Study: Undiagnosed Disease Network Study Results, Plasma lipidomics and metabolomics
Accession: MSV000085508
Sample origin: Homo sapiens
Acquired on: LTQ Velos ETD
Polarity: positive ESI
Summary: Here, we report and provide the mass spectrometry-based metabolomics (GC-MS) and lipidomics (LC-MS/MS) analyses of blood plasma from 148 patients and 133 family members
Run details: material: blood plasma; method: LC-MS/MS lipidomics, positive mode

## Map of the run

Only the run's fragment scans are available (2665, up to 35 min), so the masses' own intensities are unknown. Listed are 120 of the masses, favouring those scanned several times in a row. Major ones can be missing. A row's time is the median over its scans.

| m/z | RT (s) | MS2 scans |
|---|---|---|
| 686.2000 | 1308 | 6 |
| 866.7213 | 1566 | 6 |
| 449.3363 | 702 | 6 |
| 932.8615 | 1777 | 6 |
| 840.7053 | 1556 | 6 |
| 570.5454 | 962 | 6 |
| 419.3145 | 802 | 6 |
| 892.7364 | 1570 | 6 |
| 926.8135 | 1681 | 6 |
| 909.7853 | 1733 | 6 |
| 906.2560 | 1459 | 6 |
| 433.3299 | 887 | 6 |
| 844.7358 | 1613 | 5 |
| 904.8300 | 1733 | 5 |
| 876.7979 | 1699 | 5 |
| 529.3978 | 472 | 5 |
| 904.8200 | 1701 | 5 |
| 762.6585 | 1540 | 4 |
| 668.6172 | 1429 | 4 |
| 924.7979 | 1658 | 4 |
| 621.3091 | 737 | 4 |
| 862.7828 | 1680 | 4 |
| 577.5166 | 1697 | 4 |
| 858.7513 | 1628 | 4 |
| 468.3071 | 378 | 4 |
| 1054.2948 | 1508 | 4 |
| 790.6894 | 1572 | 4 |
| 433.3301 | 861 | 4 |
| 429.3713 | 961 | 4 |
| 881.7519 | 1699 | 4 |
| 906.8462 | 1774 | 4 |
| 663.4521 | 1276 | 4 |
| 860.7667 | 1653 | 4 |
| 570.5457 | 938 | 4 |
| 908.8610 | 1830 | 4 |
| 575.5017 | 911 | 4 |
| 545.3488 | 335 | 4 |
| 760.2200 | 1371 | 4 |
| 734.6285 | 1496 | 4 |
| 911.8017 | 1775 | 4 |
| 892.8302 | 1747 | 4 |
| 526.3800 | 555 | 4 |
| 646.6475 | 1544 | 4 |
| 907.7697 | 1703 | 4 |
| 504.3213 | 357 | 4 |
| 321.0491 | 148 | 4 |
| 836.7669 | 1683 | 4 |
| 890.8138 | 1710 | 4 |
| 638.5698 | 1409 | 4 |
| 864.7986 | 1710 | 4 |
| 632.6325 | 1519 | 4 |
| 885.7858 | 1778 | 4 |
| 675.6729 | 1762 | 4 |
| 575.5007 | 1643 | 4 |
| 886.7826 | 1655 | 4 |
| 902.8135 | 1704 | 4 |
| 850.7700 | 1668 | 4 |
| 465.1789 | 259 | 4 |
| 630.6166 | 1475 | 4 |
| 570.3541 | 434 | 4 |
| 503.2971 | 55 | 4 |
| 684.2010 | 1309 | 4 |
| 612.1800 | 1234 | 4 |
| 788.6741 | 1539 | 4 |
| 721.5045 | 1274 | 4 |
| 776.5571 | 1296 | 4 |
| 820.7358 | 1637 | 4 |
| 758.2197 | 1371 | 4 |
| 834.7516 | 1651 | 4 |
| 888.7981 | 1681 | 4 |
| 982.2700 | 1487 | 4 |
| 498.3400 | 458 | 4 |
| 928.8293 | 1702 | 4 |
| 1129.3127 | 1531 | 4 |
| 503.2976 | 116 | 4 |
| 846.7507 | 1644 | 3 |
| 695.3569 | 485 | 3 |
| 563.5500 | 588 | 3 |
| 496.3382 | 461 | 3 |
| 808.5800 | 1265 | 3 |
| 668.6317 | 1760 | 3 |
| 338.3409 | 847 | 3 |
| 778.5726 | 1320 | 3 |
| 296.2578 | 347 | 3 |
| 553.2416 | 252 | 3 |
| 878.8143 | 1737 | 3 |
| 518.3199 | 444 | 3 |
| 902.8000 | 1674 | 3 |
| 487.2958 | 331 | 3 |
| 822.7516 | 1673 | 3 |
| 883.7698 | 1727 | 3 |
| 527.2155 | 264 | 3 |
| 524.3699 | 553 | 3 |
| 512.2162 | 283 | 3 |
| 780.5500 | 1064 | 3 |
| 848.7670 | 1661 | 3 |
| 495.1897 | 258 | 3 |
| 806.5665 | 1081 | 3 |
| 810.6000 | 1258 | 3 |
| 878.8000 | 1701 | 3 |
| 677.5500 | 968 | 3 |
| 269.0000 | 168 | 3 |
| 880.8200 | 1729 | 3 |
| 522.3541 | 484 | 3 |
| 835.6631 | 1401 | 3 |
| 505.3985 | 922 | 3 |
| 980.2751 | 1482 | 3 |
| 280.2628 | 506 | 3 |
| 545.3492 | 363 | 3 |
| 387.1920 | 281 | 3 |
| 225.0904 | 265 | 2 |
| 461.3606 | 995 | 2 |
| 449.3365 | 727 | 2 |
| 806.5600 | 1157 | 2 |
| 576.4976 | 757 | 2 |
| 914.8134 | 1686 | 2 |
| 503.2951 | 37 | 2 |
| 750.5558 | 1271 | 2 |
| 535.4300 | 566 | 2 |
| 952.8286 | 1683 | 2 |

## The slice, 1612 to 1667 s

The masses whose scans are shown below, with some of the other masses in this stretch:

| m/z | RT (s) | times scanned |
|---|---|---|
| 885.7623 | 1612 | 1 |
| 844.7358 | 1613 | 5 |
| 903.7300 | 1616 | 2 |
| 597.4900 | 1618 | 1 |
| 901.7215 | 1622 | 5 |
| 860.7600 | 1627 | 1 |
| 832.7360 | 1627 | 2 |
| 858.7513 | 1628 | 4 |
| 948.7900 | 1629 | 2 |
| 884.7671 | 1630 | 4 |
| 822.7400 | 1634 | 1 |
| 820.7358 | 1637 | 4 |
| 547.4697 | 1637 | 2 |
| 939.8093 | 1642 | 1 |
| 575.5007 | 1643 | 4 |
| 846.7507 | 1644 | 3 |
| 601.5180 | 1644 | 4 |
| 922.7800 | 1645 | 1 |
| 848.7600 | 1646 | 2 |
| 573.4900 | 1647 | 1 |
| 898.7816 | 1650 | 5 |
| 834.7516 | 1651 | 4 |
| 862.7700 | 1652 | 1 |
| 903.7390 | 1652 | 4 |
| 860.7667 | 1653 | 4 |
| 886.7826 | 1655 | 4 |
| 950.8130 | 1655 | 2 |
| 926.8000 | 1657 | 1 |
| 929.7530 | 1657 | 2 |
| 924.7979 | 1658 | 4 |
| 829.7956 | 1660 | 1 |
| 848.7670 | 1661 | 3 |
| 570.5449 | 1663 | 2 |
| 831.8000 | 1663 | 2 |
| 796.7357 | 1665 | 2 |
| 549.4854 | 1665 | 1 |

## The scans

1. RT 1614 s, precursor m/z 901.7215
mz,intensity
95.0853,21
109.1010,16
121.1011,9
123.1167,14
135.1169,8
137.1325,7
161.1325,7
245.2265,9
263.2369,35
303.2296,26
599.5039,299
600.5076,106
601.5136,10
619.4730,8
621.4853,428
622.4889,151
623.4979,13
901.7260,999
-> Tentative composition C57H98NaO6+.
Assigned peaks: 901.7260 C57H98NaO6+ (precursor); 599.5039 C39H67O4+; 303.2296 C18H32NaO2+; 263.2369 C18H31O+; 95.0853 C7H11+

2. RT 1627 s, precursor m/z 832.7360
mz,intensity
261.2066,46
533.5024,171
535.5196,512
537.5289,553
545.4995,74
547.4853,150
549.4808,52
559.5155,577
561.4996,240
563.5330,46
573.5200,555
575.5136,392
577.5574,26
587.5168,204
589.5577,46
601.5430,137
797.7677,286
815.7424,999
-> Tentative composition C52H98NO6+.

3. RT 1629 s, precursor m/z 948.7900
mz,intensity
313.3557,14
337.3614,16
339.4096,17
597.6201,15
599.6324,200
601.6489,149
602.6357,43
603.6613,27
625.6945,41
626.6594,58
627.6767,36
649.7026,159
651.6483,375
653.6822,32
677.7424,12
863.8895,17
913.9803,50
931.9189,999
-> Tentative composition C61H104NO6+. What was isolated is the M+2 isotope of that ion.

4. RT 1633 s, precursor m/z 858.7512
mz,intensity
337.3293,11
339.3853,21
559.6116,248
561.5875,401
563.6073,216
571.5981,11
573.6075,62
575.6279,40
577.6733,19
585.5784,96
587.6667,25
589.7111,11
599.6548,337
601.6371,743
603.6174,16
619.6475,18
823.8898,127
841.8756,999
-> Composition C54H100NO6+; not identified further. This scan alone may not settle the call.

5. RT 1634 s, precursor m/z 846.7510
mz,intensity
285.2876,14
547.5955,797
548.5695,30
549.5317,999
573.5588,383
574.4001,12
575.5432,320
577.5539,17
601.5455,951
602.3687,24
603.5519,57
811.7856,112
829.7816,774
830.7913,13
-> Tentative composition C53H100NO6+.

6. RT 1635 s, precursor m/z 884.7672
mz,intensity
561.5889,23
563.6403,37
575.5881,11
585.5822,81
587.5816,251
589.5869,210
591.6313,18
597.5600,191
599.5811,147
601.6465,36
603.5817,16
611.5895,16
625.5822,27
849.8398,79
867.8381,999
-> Tentative composition C56H102NO6+. Much of the strong signal is not assigned to this ion.

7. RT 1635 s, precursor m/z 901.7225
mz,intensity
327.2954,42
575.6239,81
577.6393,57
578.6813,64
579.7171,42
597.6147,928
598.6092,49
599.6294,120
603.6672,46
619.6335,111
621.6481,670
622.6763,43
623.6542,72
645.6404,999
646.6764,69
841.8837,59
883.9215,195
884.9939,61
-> Composition C57H98NaO6+; not identified further. This scan alone may not settle the call.

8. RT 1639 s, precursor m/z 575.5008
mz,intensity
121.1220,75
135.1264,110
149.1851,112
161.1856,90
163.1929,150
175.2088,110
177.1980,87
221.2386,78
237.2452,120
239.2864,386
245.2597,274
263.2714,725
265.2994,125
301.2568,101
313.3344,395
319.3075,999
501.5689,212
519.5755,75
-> Composition C37H67O4+; not identified further. This scan alone may not settle the call.

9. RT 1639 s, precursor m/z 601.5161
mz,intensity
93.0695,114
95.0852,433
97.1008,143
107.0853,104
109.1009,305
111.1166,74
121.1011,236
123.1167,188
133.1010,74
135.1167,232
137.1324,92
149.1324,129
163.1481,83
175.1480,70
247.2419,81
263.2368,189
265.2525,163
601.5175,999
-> Likely formula C39H70O5 ([M+H-H2O]+, ion C39H69O4+).
Assigned peaks: 601.5175 C39H69O4+ (precursor); 265.2525 C18H33O+; 263.2368 C18H31O+; 247.2419 C18H31+; 175.1480 C13H19+; 163.1481 C12H19+; 149.1324 C11H17+; 137.1324 C10H17+; 135.1167 C10H15+; 133.1010 C10H13+; 123.1167 C9H15+; 121.1011 C9H13+; 111.1166 C8H15+; 109.1009 C8H13+; 107.0853 C8H11+; 97.1008 C7H13+; 95.0852 C7H11+; 93.0695 C7H9+

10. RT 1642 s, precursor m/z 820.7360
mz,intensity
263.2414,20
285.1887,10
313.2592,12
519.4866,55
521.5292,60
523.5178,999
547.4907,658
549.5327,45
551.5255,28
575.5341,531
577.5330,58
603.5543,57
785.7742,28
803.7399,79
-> Tentative composition C51H98NO6+.

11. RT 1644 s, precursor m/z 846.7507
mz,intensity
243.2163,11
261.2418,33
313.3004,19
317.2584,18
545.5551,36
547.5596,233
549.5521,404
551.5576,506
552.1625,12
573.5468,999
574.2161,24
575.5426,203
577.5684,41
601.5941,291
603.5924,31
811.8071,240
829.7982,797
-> Composition C53H100NO6+; not identified further. This scan alone may not settle the call.

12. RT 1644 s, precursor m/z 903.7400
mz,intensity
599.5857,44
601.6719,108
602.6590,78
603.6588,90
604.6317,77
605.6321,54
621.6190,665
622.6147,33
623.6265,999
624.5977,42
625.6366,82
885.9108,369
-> Composition C57H100NaO6+; not identified further. This scan alone may not settle the call.

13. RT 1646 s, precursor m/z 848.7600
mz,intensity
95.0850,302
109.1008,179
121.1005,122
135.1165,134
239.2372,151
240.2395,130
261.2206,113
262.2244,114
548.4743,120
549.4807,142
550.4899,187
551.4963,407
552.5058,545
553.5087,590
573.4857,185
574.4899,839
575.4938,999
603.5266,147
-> Composition C53H100NO6+; not identified further. What was isolated is the M+2 isotope of that ion.

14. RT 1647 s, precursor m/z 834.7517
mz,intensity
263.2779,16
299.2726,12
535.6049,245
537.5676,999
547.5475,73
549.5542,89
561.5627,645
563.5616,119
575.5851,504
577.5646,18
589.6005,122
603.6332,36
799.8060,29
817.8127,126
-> Composition C52H100NO6+; not identified further. This scan alone may not settle the call.

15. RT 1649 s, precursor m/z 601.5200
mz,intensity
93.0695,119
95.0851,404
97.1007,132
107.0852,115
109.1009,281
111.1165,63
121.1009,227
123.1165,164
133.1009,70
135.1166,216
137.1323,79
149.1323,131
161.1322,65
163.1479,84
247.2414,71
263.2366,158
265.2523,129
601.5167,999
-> Likely formula C39H70O5 ([M+H-H2O]+, ion C39H69O4+).
Assigned peaks: 601.5167 C39H69O4+ (precursor); 265.2523 C18H33O+; 263.2366 C18H31O+; 247.2414 C18H31+; 163.1479 C12H19+; 161.1322 C12H17+; 149.1323 C11H17+; 137.1323 C10H17+; 135.1166 C10H15+; 133.1009 C10H13+; 123.1165 C9H15+; 121.1009 C9H13+; 111.1165 C8H15+; 109.1009 C8H13+; 107.0852 C8H11+; 97.1007 C7H13+; 95.0851 C7H11+; 93.0695 C7H9+

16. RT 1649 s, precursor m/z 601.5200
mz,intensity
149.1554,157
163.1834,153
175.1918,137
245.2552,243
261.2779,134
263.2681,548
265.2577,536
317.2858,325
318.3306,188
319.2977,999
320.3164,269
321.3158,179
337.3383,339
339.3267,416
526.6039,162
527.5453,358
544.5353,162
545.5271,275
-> Tentative composition C39H69O4+. This scan alone may not settle the call.

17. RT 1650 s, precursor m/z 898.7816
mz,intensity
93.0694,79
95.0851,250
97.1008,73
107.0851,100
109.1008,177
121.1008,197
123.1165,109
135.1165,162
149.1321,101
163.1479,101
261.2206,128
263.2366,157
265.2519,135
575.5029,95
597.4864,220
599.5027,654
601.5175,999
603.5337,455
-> [M+NH4]+ of TG 54:5, C57H100O6 (rule-based lipid annotation). Only the total of carbons and double bonds is known.
Assigned peaks: 603.5337 C39H71O4+; 601.5175 C39H69O4+; 599.5027 C39H67O4+; 597.4864 C39H65O4+; 575.5029 C37H67O4+; 265.2519 C18H33O+; 263.2366 C18H31O+; 261.2206 C18H29O+; 163.1479 C12H19+; 149.1321 C11H17+; 135.1165 C10H15+; 123.1165 C9H15+; 121.1008 C9H13+; 109.1008 C8H13+; 107.0851 C8H11+; 97.1008 C7H13+; 95.0851 C7H11+; 93.0694 C7H9+

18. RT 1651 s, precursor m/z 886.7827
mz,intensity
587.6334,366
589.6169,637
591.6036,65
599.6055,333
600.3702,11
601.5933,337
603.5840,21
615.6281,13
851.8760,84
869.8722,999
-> Tentative composition C56H104NO6+.
Assigned peaks: 601.5933 C41H77O2+; 591.6036 C40H79O2+

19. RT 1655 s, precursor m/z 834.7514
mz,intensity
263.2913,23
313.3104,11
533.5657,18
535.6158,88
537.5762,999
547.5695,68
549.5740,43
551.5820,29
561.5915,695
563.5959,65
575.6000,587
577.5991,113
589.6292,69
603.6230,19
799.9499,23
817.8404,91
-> Composition C52H100NO6+; not identified further. This scan alone may not settle the call.

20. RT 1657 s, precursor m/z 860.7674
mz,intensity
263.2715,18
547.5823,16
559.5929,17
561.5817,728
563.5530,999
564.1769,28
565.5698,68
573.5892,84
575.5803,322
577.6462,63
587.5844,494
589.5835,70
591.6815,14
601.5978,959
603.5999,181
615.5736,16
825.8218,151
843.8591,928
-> Tentative composition C54H102NO6+. This scan alone may not settle the call.

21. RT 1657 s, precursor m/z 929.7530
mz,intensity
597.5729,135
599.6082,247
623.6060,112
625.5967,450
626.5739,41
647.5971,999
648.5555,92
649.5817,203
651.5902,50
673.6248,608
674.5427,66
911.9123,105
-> Tentative composition C59H102NaO6+.
Assigned peaks: 647.5971 C42H79O4+; 599.6082 C40H80NaO+

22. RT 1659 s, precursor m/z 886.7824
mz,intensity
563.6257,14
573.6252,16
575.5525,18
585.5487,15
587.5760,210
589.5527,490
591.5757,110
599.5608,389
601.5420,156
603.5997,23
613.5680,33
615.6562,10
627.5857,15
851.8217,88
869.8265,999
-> Tentative composition C56H104NO6+.
Assigned peaks: 601.5420 C39H71NO3+•; 599.5608 C37H75O5+; 589.5527 C39H73O3+; 587.5760 C40H75O2+

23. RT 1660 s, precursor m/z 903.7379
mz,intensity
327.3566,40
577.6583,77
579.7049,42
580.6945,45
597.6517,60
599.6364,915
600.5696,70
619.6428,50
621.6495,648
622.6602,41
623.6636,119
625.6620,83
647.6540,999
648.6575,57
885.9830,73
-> Appears at about the same time as scan 17, and together they fit one molecule, C57H100O6, as [M+NH4]+ there and [M+Na]+ here. The ion is then C57H100NaO6+.

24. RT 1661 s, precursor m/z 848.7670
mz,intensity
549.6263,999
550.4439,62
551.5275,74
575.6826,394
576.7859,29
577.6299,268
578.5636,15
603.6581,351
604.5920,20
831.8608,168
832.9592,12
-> Composition C53H102NO6+; not identified further. This scan alone may not settle the call.

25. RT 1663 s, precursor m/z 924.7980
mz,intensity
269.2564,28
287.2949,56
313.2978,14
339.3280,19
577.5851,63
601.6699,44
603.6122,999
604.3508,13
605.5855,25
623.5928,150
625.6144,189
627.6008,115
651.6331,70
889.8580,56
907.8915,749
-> Tentative composition C59H106NO6+.

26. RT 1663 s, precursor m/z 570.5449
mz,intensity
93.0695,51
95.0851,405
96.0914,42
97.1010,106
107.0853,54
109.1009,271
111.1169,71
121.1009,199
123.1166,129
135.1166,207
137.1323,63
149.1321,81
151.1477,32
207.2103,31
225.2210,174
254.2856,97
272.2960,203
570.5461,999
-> Tentative composition C35H72NO4+. This scan alone may not settle the call.
Assigned peaks: 570.5461 C35H72NO4+ (precursor); 225.2210 C15H29O+; 207.2103 C15H27+; 151.1477 C11H19+; 149.1321 C11H17+; 137.1323 C10H17+; 135.1166 C10H15+; 123.1166 C9H15+; 121.1009 C9H13+; 111.1169 C8H15+; 109.1009 C8H13+; 107.0853 C8H11+; 97.1010 C7H13+; 95.0851 C7H11+; 93.0695 C7H9+

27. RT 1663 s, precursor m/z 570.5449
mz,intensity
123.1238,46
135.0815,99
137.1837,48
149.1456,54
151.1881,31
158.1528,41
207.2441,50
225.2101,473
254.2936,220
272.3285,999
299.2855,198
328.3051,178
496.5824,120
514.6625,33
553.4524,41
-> Tentative composition C35H72NO4+. This scan alone may not settle the call.

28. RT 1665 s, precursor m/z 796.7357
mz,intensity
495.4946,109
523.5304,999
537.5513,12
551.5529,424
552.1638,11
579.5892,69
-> Composition C49H98NO6+; not identified further. Likely class: Glycerolipids. This scan alone may not settle the call.

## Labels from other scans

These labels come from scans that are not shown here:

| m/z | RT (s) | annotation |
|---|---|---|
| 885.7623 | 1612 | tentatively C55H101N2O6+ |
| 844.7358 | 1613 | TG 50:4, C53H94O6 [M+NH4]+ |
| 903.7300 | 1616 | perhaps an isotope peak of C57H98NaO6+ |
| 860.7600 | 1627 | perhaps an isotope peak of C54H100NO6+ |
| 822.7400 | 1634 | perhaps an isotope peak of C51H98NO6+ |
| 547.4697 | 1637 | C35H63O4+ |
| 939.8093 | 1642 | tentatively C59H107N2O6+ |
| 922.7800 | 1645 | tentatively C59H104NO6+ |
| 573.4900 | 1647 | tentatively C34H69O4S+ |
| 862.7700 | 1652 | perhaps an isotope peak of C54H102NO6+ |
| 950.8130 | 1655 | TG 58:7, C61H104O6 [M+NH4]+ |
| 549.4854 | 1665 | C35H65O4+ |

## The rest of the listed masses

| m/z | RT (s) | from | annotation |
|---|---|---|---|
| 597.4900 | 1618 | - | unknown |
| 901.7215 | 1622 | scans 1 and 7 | tentatively C57H98NaO6+ |
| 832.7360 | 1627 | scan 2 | tentatively C52H98NO6+ |
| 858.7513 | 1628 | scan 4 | probably C54H100NO6+ |
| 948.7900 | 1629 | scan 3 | perhaps an isotope peak of C61H104NO6+ |
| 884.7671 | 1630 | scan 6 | tentatively C56H102NO6+ (the spectrum may be mixed) |
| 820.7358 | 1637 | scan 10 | tentatively C51H98NO6+ |
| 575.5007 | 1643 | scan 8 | probably C37H67O4+ |
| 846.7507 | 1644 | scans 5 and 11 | tentatively C53H100NO6+ |
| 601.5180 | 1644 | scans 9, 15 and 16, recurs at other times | probably C39H70O5 [M+H-H2O]+ (perhaps background, or a peak's tail) |
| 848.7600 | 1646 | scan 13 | perhaps an isotope peak of C53H100NO6+ |
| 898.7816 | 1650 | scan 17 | TG 54:5, C57H100O6 [M+NH4]+ |
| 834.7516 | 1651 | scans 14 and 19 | probably C52H100NO6+ |
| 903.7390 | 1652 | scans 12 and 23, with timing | probably [M+Na]+ of the molecule that gives 898.7816 (TG 54:5) |
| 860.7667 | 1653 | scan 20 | tentatively C54H102NO6+ |
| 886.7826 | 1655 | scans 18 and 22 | tentatively C56H104NO6+ |
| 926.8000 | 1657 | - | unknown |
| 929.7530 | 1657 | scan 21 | tentatively C59H102NaO6+ |
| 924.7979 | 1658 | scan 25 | tentatively C59H106NO6+ |
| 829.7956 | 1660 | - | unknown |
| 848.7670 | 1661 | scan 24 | probably C53H102NO6+ |
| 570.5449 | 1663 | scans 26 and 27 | tentatively C35H72NO4+ |
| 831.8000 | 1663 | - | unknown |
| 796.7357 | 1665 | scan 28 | probably C49H98NO6+ |

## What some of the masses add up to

- At 1650 s, 2 masses probably come from one molecule, TG 54:5 (C57H100O6): 898.7816 [M+NH4]+ and 903.7390 [M+Na]+.